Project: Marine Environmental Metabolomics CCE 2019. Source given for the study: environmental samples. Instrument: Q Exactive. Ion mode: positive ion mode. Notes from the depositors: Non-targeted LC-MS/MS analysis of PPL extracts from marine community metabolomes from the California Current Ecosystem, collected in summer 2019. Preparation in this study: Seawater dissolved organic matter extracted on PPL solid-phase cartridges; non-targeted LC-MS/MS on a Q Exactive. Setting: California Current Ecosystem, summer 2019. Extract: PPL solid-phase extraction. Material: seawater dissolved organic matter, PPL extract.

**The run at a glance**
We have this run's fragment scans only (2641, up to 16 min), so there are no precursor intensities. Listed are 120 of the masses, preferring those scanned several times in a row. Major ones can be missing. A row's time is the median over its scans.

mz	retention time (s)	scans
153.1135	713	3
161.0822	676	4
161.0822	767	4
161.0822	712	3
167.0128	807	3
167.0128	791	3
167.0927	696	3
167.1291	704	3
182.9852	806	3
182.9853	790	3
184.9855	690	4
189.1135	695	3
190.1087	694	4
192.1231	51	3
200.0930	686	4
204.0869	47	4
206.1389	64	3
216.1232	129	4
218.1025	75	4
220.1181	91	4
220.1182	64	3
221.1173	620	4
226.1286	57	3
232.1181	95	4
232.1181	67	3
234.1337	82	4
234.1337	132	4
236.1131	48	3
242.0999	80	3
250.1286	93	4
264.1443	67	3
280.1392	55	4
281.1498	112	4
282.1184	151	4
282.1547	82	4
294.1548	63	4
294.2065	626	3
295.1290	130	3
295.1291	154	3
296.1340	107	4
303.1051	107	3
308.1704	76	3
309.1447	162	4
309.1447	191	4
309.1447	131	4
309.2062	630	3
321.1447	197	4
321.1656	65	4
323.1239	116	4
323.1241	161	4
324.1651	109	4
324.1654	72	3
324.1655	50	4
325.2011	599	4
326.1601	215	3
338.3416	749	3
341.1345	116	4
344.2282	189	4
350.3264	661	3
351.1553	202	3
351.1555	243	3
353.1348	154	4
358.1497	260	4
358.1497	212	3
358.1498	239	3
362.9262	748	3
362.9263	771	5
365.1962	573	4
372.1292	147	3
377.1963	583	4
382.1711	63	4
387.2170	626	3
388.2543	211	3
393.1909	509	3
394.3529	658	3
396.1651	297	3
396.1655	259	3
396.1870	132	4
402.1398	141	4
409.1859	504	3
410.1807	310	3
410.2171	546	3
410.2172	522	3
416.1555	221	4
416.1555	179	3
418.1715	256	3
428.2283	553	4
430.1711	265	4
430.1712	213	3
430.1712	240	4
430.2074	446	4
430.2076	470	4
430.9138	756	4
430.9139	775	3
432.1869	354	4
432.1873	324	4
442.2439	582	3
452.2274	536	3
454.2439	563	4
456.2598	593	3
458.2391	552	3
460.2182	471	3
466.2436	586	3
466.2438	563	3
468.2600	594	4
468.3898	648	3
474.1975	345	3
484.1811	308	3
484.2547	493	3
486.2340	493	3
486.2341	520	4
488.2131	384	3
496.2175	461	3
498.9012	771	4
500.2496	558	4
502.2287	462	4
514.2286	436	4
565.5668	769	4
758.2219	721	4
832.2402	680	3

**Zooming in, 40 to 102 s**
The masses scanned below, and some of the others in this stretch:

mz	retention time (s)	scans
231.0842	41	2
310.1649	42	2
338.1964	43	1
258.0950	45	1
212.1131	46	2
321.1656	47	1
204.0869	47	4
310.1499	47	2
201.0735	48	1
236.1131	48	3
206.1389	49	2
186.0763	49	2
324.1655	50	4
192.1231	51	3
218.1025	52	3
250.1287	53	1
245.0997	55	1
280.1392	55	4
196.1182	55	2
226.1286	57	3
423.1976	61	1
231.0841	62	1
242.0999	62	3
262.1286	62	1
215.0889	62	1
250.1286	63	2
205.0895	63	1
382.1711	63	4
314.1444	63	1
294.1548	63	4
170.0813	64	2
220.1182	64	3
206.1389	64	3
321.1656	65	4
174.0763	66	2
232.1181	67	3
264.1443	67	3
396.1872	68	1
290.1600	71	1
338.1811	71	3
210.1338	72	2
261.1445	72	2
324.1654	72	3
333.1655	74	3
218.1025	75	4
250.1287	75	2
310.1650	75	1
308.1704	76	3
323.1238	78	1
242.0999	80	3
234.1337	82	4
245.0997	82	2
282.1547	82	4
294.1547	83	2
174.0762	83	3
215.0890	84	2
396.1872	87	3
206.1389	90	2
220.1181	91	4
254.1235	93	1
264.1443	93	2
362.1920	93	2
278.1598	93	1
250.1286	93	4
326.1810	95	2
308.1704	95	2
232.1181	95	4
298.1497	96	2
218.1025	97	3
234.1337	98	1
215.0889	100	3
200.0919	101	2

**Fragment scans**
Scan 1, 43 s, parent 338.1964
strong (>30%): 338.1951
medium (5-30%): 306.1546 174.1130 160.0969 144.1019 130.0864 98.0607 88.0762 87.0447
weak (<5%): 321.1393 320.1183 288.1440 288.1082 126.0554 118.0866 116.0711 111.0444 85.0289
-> Fragments with one fitting formula: 174.1130 C8H16NO3+, 130.0864 C6H12NO2+, 126.0554 C6H8NO2+, 118.0866 C5H12NO2+, 116.0711 C5H10NO2+, 111.0444 C6H7O2+, 98.0607 C5H8NO+, 88.0762 C4H10NO+, 87.0447 C4H7O2+, 85.0289 C4H5O2+. No confident formula. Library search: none.

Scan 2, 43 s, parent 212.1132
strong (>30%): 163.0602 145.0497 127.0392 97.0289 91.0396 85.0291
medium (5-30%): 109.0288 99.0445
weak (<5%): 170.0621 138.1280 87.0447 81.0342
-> Tentatively Methyl beta-galactoside, COC1OC(CO)C(O)C(O)C1O or a related isomer (C7H14O6, [M+NH4]+). Estimated probability 0.51. Likely class: Organooxygen compounds.
Peaks:
- 85.0291: C4H5O2+
- 87.0447: C4H7O2+
- 91.0396: C3H7O3+
- 97.0289: C5H5O2+
- 99.0445: C5H7O2+
- 109.0288: C6H5O2+
- 127.0392: C6H7O3+
- 145.0497: C6H9O4+
- 163.0602: C6H11O5+

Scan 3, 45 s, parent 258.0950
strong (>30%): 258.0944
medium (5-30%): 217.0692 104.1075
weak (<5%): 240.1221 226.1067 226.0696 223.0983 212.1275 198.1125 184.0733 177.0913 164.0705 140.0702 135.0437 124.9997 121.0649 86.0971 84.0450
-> Likely Methyl 2-acetamido-2-deoxy-glucopyranoside, COC1OC(CO)C(O)C(O)C1NC(C)=O or a close isomer (C9H17NO6, [M+Na]+). Estimated probability 0.72. Likely class: Organooxygen compounds. Another ion of the same compound would help confirm this.
Peaks:
- 84.0450: C4H6NO+
- 86.0971: C5H12N+
- 104.1075: C5H14NO+
- 121.0649: C8H9O+
- 135.0437: C8H7O2+
- 140.0702: C7H10NO2+
- 164.0705: C9H10NO2+
- 217.0692: C7H14NaO6+ (loss of C2H3N)
- 226.0696: C8H13NNaO5+ (loss of CH4O)
- 258.0944: C9H17NNaO6+ precursor

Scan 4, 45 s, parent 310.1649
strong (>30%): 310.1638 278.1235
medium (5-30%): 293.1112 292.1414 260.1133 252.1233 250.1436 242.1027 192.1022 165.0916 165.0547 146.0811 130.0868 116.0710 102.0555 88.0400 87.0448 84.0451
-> Mass differences fit C2H4O2 to 250.1436, C5H8 to 242.1027. Fragments with one fitting formula: 146.0811 C6H12NO3+, 130.0868 C6H12NO2+, 116.0710 C5H10NO2+, 102.0555 C4H8NO2+, 88.0400 C3H6NO2+, 87.0448 C4H7O2+, 84.0451 C4H6NO+. No confident formula. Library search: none.

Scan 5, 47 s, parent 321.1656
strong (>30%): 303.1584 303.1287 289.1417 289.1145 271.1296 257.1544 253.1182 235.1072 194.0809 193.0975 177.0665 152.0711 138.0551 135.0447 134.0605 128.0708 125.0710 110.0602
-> C13H25N2O7+; most likely C13H24N2O7 as [M+H]+. No structure assigned. Estimated probability 0.86.
Peaks:
- 110.0602: C6H8NO+
- 125.0710: C6H9N2O+
- 128.0708: C6H10NO2+
- 134.0605: C8H8NO+
- 135.0447: C8H7O2+
- 138.0551: C7H8NO2+
- 152.0711: C8H10NO2+
- 193.0975: C10H13N2O2+
- 271.1296: C12H19N2O5+

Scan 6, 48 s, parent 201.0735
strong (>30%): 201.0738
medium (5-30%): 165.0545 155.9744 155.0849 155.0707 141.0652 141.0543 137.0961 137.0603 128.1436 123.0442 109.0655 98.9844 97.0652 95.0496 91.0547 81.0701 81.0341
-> Tentative composition C7H14NaO5+. A better scan would help confirm this.

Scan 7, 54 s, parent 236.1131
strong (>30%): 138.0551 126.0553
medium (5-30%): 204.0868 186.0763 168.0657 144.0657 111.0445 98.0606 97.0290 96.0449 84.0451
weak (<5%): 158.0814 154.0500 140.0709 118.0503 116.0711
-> Appears at about the same time as scan 3, and together they fit one molecule, C9H17NO6, as [M+Na]+ there and [M+H]+ here. Likely Methyl 2-acetamido-2-deoxy-glucopyranoside, COC1OC(CO)C(O)C(O)C1NC(C)=O or a close isomer (C9H17NO6, [M+H]+). Estimated probability 0.77. Likely class: Organooxygen compounds.
Peaks:
- 84.0451: C4H6NO+
- 96.0449: C5H6NO+
- 97.0290: C5H5O2+
- 98.0606: C5H8NO+
- 111.0445: C6H7O2+
- 116.0711: C5H10NO2+
- 126.0553: C6H8NO2+
- 138.0551: C7H8NO2+
- 144.0657: C6H10NO3+ (loss of C3H8O3)
- 168.0657: C8H10NO3+
- 186.0763: C8H12NO4+
- 204.0868: C8H14NO5+ (loss of CH4O)

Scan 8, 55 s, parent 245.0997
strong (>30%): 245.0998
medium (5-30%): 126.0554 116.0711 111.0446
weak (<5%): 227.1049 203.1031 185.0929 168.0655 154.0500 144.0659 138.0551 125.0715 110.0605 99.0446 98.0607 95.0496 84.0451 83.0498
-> Tentative composition C9H18NaO6+. A better scan would help confirm this.

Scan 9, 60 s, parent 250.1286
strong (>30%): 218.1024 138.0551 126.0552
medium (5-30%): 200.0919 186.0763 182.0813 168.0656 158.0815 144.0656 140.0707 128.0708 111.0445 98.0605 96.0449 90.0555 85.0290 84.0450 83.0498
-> Tentatively COC1OC(CO)C(OC)C(O)C1NC(C)=O or a related isomer (C10H19NO6, [M+H]+). Estimated probability 0.50. Likely class: Organooxygen compounds.
Peaks:
- 83.0498: C5H7O+
- 84.0450: C4H6NO+
- 85.0290: C4H5O2+
- 90.0555: C3H8NO2+
- 96.0449: C5H6NO+
- 98.0605: C5H8NO+
- 111.0445: C6H7O2+
- 126.0552: C6H8NO2+
- 128.0708: C6H10NO2+
- 138.0551: C7H8NO2+
- 140.0707: C7H10NO2+
- 144.0656: C6H10NO3+
- 158.0815: C7H12NO3+ (loss of C3H8O3)
- 168.0656: C8H10NO3+
- 182.0813: C9H12NO3+
- 186.0763: C8H12NO4+
- 200.0919: C9H14NO4+
- 218.1024: C9H16NO5+ (loss of CH4O)

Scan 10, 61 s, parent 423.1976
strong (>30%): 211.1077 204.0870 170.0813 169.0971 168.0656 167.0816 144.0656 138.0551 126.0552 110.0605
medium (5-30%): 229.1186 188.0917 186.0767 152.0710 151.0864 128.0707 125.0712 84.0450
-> Tentative composition C17H31N2O10+. Estimated probability 0.56.
Peaks:
- 84.0450: C4H6NO+
- 110.0605: C6H8NO+
- 125.0712: C6H9N2O+
- 126.0552: C6H8NO2+
- 128.0707: C6H10NO2+
- 138.0551: C7H8NO2+
- 144.0656: C6H10NO3+
- 151.0864: C8H11N2O+
- 152.0710: C8H10NO2+
- 167.0816: C8H11N2O2+
- 168.0656: C8H10NO3+
- 169.0971: C8H13N2O2+
- 170.0813: C8H12NO3+
- 186.0767: C8H12NO4+
- 188.0917: C8H14NO4+
- 204.0870: C8H14NO5+
- 211.1077: C10H15N2O3+
- 229.1186: C10H17N2O4+

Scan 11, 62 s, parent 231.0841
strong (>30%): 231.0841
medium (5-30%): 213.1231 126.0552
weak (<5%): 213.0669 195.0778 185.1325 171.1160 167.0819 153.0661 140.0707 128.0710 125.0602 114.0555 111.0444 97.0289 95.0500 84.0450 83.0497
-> C8H16NaO6+; most likely C8H16O6 as [M+Na]+. No structure assigned.

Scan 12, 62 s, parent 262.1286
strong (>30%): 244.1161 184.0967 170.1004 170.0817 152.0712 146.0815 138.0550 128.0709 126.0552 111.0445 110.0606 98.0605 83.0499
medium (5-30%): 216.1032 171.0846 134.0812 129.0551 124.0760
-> C11H20NO6+; most likely C11H19NO6 as [M+H]+. No structure assigned. Estimated probability 0.73.
Peaks:
- 83.0499: C5H7O+
- 98.0605: C5H8NO+
- 110.0606: C6H8NO+
- 111.0445: C6H7O2+
- 124.0760: C7H10NO+
- 126.0552: C6H8NO2+
- 128.0709: C6H10NO2+
- 129.0551: C6H9O3+
- 134.0812: C5H12NO3+
- 138.0550: C7H8NO2+
- 146.0815: C6H12NO3+
- 152.0712: C8H10NO2+
- 170.0817: C8H12NO3+ (loss of C3H8O3)
- 184.0967: C9H14NO3+ (loss of C2H6O3)

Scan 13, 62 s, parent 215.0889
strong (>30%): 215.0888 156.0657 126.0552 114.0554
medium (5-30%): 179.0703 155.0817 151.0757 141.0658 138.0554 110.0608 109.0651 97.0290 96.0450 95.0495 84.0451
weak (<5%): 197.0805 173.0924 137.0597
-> Tentative composition C8H16NaO5+. A better scan would help confirm this. Some main peaks are unassigned, so the spectrum may be mixed.

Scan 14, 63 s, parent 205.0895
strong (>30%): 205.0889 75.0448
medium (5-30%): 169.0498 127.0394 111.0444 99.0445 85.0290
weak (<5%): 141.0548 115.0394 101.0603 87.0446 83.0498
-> Candidate ion formulas, none certain: C9H17O3S+ 0.81. If C9H17O3S+: assigned ions: 127.0394 C6H7O3+, 115.0394 C5H7O3+, 111.0444 C6H7O2+, 99.0445 C5H7O2+, 87.0446 C4H7O2+, 85.0290 C4H5O2+, 83.0498 C5H7O+, 75.0448 C3H7O2+. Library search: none.

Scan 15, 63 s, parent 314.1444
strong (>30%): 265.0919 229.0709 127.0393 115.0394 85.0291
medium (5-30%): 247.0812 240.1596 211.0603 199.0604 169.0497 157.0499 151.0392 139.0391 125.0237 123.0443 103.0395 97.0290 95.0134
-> Tentatively COC(=O)C1(OC)CC(O)C(O)C(C(O)C(O)CO)O1 or a related isomer (C11H20O9, [M+NH4]+). Estimated probability 0.50. Likely class: Organooxygen compounds.
Structure candidates for C11H20O9 [M+NH4]+, most likely first:
- COC(=O)C1(OC)CC(O)C(O)C(C(O)C(O)CO)O1, p=0.20
- none of these, p=0.80
Peaks:
- 85.0291: C4H5O2+
- 95.0134: C5H3O2+
- 97.0290: C5H5O2+
- 103.0395: C4H7O3+
- 115.0394: C5H7O3+
- 123.0443: C7H7O2+
- 125.0237: C6H5O3+
- 127.0393: C6H7O3+
- 139.0391: C7H7O3+
- 151.0392: C8H7O3+
- 157.0499: C7H9O4+
- 169.0497: C8H9O4+
- 199.0604: C9H11O5+
- 211.0603: C10H11O5+
- 229.0709: C10H13O6+
- 247.0812: C10H15O7+
- 265.0919: C10H17O8+

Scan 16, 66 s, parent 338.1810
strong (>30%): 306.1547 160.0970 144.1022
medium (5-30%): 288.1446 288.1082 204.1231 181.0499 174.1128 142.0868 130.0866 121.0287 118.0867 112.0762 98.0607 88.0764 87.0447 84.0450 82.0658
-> Mass differences fit CH4O to 306.1547. Fragments with one fitting formula: 174.1128 C8H16NO3+, 160.0970 C7H14NO3+, 144.1022 C7H14NO2+, 142.0868 C7H12NO2+, 130.0866 C6H12NO2+, 118.0867 C5H12NO2+, 112.0762 C6H10NO+, 98.0607 C5H8NO+, 88.0764 C4H10NO+, 87.0447 C4H7O2+, 84.0450 C4H6NO+, 82.0658 C5H8N+. No confident formula. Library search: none.

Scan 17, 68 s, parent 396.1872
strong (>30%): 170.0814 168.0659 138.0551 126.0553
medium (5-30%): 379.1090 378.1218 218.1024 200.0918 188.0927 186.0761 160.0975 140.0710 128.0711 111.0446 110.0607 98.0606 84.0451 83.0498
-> Tentatively COC1OC(C)C(OC2OC(CO)C(O)C(OC)C2NC(C)=O)C(O)C1O or a related isomer (C16H29NO10, [M+H]+). Estimated probability 0.51. Likely class: Organooxygen compounds.
Peaks:
- 83.0498: C5H7O+
- 84.0451: C4H6NO+
- 98.0606: C5H8NO+
- 110.0607: C6H8NO+
- 111.0446: C6H7O2+
- 126.0553: C6H8NO2+
- 128.0711: C6H10NO2+
- 138.0551: C7H8NO2+
- 140.0710: C7H10NO2+
- 160.0975: C7H14NO3+
- 168.0659: C8H10NO3+
- 170.0814: C8H12NO3+
- 186.0761: C8H12NO4+
- 188.0927: C8H14NO4+
- 200.0918: C9H14NO4+
- 218.1024: C9H16NO5+

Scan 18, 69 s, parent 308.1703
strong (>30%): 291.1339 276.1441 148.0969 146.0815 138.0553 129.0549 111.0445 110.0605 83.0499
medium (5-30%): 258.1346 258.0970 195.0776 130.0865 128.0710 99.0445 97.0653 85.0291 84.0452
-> Tentative composition C13H26NO7+. A better scan would help confirm this. Estimated probability 0.71.
Peaks:
- 83.0499: C5H7O+
- 84.0452: C4H6NO+
- 85.0291: C4H5O2+
- 97.0653: C6H9O+
- 99.0445: C5H7O2+
- 110.0605: C6H8NO+
- 111.0445: C6H7O2+
- 128.0710: C6H10NO2+
- 129.0549: C6H9O3+
- 130.0865: C6H12NO2+
- 138.0553: C7H8NO2+
- 146.0815: C6H12NO3+
- 148.0969: C6H14NO3+
- 258.1346: C12H20NO5+

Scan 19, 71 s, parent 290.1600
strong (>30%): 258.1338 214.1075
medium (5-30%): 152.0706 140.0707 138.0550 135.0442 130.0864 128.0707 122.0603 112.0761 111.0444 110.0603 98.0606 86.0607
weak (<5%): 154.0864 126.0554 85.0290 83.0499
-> Composition C13H24NO6+; not identified further. Estimated probability 0.99.
Peaks:
- 83.0499: C5H7O+
- 85.0290: C4H5O2+
- 86.0607: C4H8NO+
- 98.0606: C5H8NO+
- 110.0603: C6H8NO+
- 111.0444: C6H7O2+
- 112.0761: C6H10NO+
- 122.0603: C7H8NO+
- 126.0554: C6H8NO2+
- 128.0707: C6H10NO2+
- 130.0864: C6H12NO2+
- 135.0442: C8H7O2+
- 138.0550: C7H8NO2+
- 140.0707: C7H10NO2+
- 152.0706: C8H10NO2+
- 154.0864: C8H12NO2+
- 214.1075: C10H16NO4+ (loss of C3H8O2)
- 258.1338: C12H20NO5+ (loss of CH4O)

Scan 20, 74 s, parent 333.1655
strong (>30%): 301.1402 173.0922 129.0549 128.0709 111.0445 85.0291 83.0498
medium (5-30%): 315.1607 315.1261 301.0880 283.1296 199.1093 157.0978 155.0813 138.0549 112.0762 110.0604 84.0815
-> C14H25N2O7+; most likely C14H24N2O7 as [M+H]+. No structure assigned. Estimated probability 0.76.
Peaks:
- 83.0498: C5H7O+
- 84.0815: C5H10N+
- 85.0291: C4H5O2+
- 110.0604: C6H8NO+
- 111.0445: C6H7O2+
- 112.0762: C6H10NO+
- 128.0709: C6H10NO2+
- 129.0549: C6H9O3+
- 138.0549: C7H8NO2+
- 155.0813: C7H11N2O2+
- 157.0978: C7H13N2O2+
- 173.0922: C7H13N2O3+
- 199.1093: C9H15N2O3+
- 283.1296: C13H19N2O5+
- 301.1402: C13H21N2O6+ (loss of CH4O)

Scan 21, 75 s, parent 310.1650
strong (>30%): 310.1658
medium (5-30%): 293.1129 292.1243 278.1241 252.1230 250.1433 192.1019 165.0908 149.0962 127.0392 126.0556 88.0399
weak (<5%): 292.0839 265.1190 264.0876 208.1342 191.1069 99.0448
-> Tentative composition C16H24NO5+. Estimated probability 0.75.
Peaks:
- 88.0399: C3H6NO2+
- 99.0448: C5H7O2+
- 126.0556: C6H8NO2+
- 127.0392: C6H7O3+
- 149.0962: C10H13O+
- 165.0908: C10H13O2+
- 191.1069: C12H15O2+
- 192.1019: C11H14NO2+
- 208.1342: C12H18NO2+
- 252.1230: C13H18NO4+ (loss of C3H6O)
- 310.1658: C16H24NO5+ precursor

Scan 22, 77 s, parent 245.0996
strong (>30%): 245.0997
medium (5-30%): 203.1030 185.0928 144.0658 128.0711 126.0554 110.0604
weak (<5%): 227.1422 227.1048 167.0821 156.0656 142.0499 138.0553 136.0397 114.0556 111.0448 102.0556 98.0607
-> Tentative composition C9H18NaO6+. A better scan would help confirm this.

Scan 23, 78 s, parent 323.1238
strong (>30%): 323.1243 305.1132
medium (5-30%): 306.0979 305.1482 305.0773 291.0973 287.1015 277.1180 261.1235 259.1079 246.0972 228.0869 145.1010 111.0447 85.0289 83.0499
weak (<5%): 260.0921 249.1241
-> C15H19N2O6+; most likely C15H18N2O6 as [M+H]+. No structure assigned. Estimated probability 0.71.
Structure candidates for C15H18N2O6 [M+H]+, most likely first:
- O=C(O)C1=NC(C(=O)O)CC(C=CN2CCCCC2C(=O)O)=C1 (in silico), p=0.07
- Dietziamide B, CC=C1NC(=O)C(C(C2=C(O)C(=CC)NC2=O)C(O)CO)=C1O, p=0.06
- none of these, p=0.87
Peaks:
- 83.0499: C5H7O+
- 85.0289: C4H5O2+
- 111.0447: C6H7O2+
- 145.1010: C11H13+
- 228.0869: C10H14NO5+ (loss of C5H5NO)
- 246.0972: C10H16NO6+ (loss of C5H3N)
- 249.1241: C13H17N2O3+ (loss of C2H2O3)
- 259.1079: C14H15N2O3+ (loss of CH2O2 + H2O)
- 260.0921: C14H14NO4+ (loss of CH5NO2)
- 261.1235: C14H17N2O3+ (loss of CH2O3)
- 305.1132: C15H17N2O5+ (loss of H2O)
- 306.0979: C15H16NO6+ (loss of NH3)
- 323.1243: C15H19N2O6+ precursor

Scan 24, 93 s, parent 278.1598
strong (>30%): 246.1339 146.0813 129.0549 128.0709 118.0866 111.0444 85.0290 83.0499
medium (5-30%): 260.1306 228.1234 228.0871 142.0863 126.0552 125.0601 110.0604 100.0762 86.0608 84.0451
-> C12H24NO6+; most likely C12H23NO6 as [M+H]+. No structure assigned. Estimated probability 0.95.
Peaks:
- 83.0499: C5H7O+
- 84.0451: C4H6NO+
- 85.0290: C4H5O2+
- 86.0608: C4H8NO+
- 100.0762: C5H10NO+
- 110.0604: C6H8NO+
- 111.0444: C6H7O2+
- 118.0866: C5H12NO2+
- 125.0601: C7H9O2+
- 126.0552: C6H8NO2+
- 128.0709: C6H10NO2+
- 129.0549: C6H9O3+
- 142.0863: C7H12NO2+
- 146.0813: C6H12NO3+
- 228.1234: C11H18NO4+
- 246.1339: C11H20NO5+ (loss of CH4O)

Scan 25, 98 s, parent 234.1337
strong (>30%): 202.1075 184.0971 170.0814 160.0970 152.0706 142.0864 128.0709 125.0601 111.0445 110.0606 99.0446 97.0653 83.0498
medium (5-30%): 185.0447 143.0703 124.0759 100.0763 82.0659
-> Tentatively N-(4-hydroxy-2,5-dimethoxy-6-methyloxan-3-yl)acetamide, COC1OC(C)C(OC)C(O)C1NC(C)=O or a related isomer (C10H19NO5, [M+H]+). Estimated probability 0.51. Likely class: Organooxygen compounds.
Peaks:
- 82.0659: C5H8N+
- 83.0498: C5H7O+
- 97.0653: C6H9O+
- 99.0446: C5H7O2+
- 100.0763: C5H10NO+
- 110.0606: C6H8NO+
- 111.0445: C6H7O2+
- 124.0759: C7H10NO+
- 125.0601: C7H9O2+
- 128.0709: C6H10NO2+
- 142.0864: C7H12NO2+ (loss of C3H8O3)
- 143.0703: C7H11O3+ (loss of C3H9NO2)
- 152.0706: C8H10NO2+
- 160.0970: C7H14NO3+ (loss of C3H6O2)
- 170.0814: C8H12NO3+
- 184.0971: C9H14NO3+
- 202.1075: C9H16NO4+ (loss of CH4O)

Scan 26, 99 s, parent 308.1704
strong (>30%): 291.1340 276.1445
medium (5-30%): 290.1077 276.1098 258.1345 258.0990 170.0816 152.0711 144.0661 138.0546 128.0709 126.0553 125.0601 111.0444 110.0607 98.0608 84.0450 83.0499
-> Tentative composition C13H26NO7+. A better scan would help confirm this. Estimated probability 0.67.
Peaks:
- 83.0499: C5H7O+
- 84.0450: C4H6NO+
- 98.0608: C5H8NO+
- 110.0607: C6H8NO+
- 111.0444: C6H7O2+
- 125.0601: C7H9O2+
- 126.0553: C6H8NO2+
- 128.0709: C6H10NO2+
- 138.0546: C7H8NO2+
- 144.0661: C6H10NO3+
- 152.0711: C8H10NO2+
- 258.1345: C12H20NO5+
- 276.1445: C12H22NO6+ (loss of CH4O)

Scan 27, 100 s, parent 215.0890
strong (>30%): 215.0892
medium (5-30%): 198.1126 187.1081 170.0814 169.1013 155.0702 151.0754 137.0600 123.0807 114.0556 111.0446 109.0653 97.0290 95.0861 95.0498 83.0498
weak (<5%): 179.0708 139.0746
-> C8H16NaO5+; most likely C8H16O5 as [M+Na]+. No structure assigned. Estimated probability 0.76.
Peaks:
- 83.0498: C5H7O+
- 95.0498: C6H7O+
- 95.0861: C7H11+
- 97.0290: C5H5O2+
- 109.0653: C7H9O+
- 111.0446: C6H7O2+
- 123.0807: C8H11O+
- 137.0600: C8H9O2+
- 155.0702: C8H11O3+
- 215.0892: C8H16NaO5+ precursor

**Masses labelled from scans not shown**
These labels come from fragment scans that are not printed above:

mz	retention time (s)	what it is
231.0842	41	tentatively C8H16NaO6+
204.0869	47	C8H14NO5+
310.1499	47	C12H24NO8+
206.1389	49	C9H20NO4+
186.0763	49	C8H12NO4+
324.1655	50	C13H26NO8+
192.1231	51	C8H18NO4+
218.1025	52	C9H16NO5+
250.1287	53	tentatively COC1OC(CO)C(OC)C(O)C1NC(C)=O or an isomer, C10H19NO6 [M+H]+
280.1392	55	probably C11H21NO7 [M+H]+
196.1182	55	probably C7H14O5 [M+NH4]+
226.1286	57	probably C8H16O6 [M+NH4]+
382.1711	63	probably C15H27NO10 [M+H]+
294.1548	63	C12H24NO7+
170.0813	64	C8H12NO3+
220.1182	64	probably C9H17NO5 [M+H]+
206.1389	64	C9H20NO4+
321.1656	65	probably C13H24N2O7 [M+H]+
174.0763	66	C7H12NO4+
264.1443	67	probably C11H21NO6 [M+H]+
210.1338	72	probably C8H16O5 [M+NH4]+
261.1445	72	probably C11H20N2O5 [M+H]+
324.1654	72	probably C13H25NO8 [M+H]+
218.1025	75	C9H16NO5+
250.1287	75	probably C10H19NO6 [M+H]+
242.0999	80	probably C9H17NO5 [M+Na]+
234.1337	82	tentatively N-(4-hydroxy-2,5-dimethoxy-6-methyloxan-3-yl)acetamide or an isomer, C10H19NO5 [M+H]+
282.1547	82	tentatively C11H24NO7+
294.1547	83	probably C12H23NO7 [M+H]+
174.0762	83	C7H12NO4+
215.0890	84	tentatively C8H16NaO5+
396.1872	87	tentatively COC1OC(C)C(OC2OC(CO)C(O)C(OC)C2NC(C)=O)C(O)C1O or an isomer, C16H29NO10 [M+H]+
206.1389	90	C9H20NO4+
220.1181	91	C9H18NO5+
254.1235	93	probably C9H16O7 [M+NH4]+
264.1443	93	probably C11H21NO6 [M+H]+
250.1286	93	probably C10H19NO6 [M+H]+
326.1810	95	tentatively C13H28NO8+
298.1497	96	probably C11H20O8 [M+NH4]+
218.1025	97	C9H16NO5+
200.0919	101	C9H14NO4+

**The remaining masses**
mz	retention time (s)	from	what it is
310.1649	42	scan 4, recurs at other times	not assigned (perhaps background, or a peak's tail)
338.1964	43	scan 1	not assigned
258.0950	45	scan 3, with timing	probably [M+Na]+ of the molecule that gives 236.1131 (likely Methyl 2-acetamido-2-deoxy-glucopyranoside or an isomer)
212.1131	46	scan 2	tentatively Methyl beta-galactoside or an isomer, C7H14O6 [M+NH4]+
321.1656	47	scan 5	probably C13H24N2O7 [M+H]+
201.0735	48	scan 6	tentatively C7H14NaO5+
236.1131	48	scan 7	likely Methyl 2-acetamido-2-deoxy-glucopyranoside or an isomer, C9H17NO6 [M+H]+
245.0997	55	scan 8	tentatively C9H18NaO6+
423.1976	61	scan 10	tentatively C17H31N2O10+
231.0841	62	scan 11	probably C8H16O6 [M+Na]+
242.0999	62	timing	probably [M+Na]+ of the molecule that gives 220.1182 (C9H17NO5)
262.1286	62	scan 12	probably C11H19NO6 [M+H]+
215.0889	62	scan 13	tentatively C8H16NaO5+ (the spectrum may be mixed)
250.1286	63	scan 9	tentatively COC1OC(CO)C(OC)C(O)C1NC(C)=O or an isomer, C10H19NO6 [M+H]+
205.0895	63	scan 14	not assigned
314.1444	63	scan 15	tentatively COC(=O)C1(OC)CC(O)C(O)C(C(O)C(O)CO)O1 or an isomer, C11H20O9 [M+NH4]+
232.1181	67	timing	probably [M+H-H2O]+ of the molecule that gives 250.1286 (tentatively COC1OC(CO)C(OC)C(O)C1NC(C)=O or an isomer)
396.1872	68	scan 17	tentatively COC1OC(C)C(OC2OC(CO)C(O)C(OC)C2NC(C)=O)C(O)C1O or an isomer, C16H29NO10 [M+H]+
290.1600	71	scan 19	C13H24NO6+
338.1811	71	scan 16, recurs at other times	not assigned (perhaps background, or a peak's tail)
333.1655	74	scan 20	probably C14H24N2O7 [M+H]+
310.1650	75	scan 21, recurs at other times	tentatively C16H24NO5+ (perhaps background, or a peak's tail)
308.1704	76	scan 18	tentatively C13H26NO7+
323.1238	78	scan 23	probably C15H18N2O6 [M+H]+
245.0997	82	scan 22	tentatively C9H18NaO6+
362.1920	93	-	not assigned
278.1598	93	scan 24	probably C12H23NO6 [M+H]+
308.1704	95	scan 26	tentatively C13H26NO7+
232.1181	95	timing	probably [M+H-H2O]+ of the molecule that gives 250.1286 (C10H19NO6)
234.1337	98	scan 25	tentatively N-(4-hydroxy-2,5-dimethoxy-6-methyloxan-3-yl)acetamide or an isomer, C10H19NO5 [M+H]+
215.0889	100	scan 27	probably C8H16O5 [M+Na]+

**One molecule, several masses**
- At 48 s, 2 masses probably come from one molecule, likely Methyl 2-acetamido-2-deoxy-glucopyranoside or an isomer (C9H17NO6): 236.1131 [M+H]+ and 258.0950 [M+Na]+.
- At 63 s, 2 masses probably come from one molecule, tentatively COC1OC(CO)C(OC)C(O)C1NC(C)=O or an isomer (C10H19NO6): 250.1286 [M+H]+ and 232.1181 [M+H-H2O]+.
- At 64 s, 2 masses probably come from one molecule, C9H17NO5: 220.1182 [M+H]+ and 242.0999 [M+Na]+.
- At 93 s, 2 masses probably come from one molecule, C10H19NO6: 250.1286 [M+H]+ and 232.1181 [M+H-H2O]+.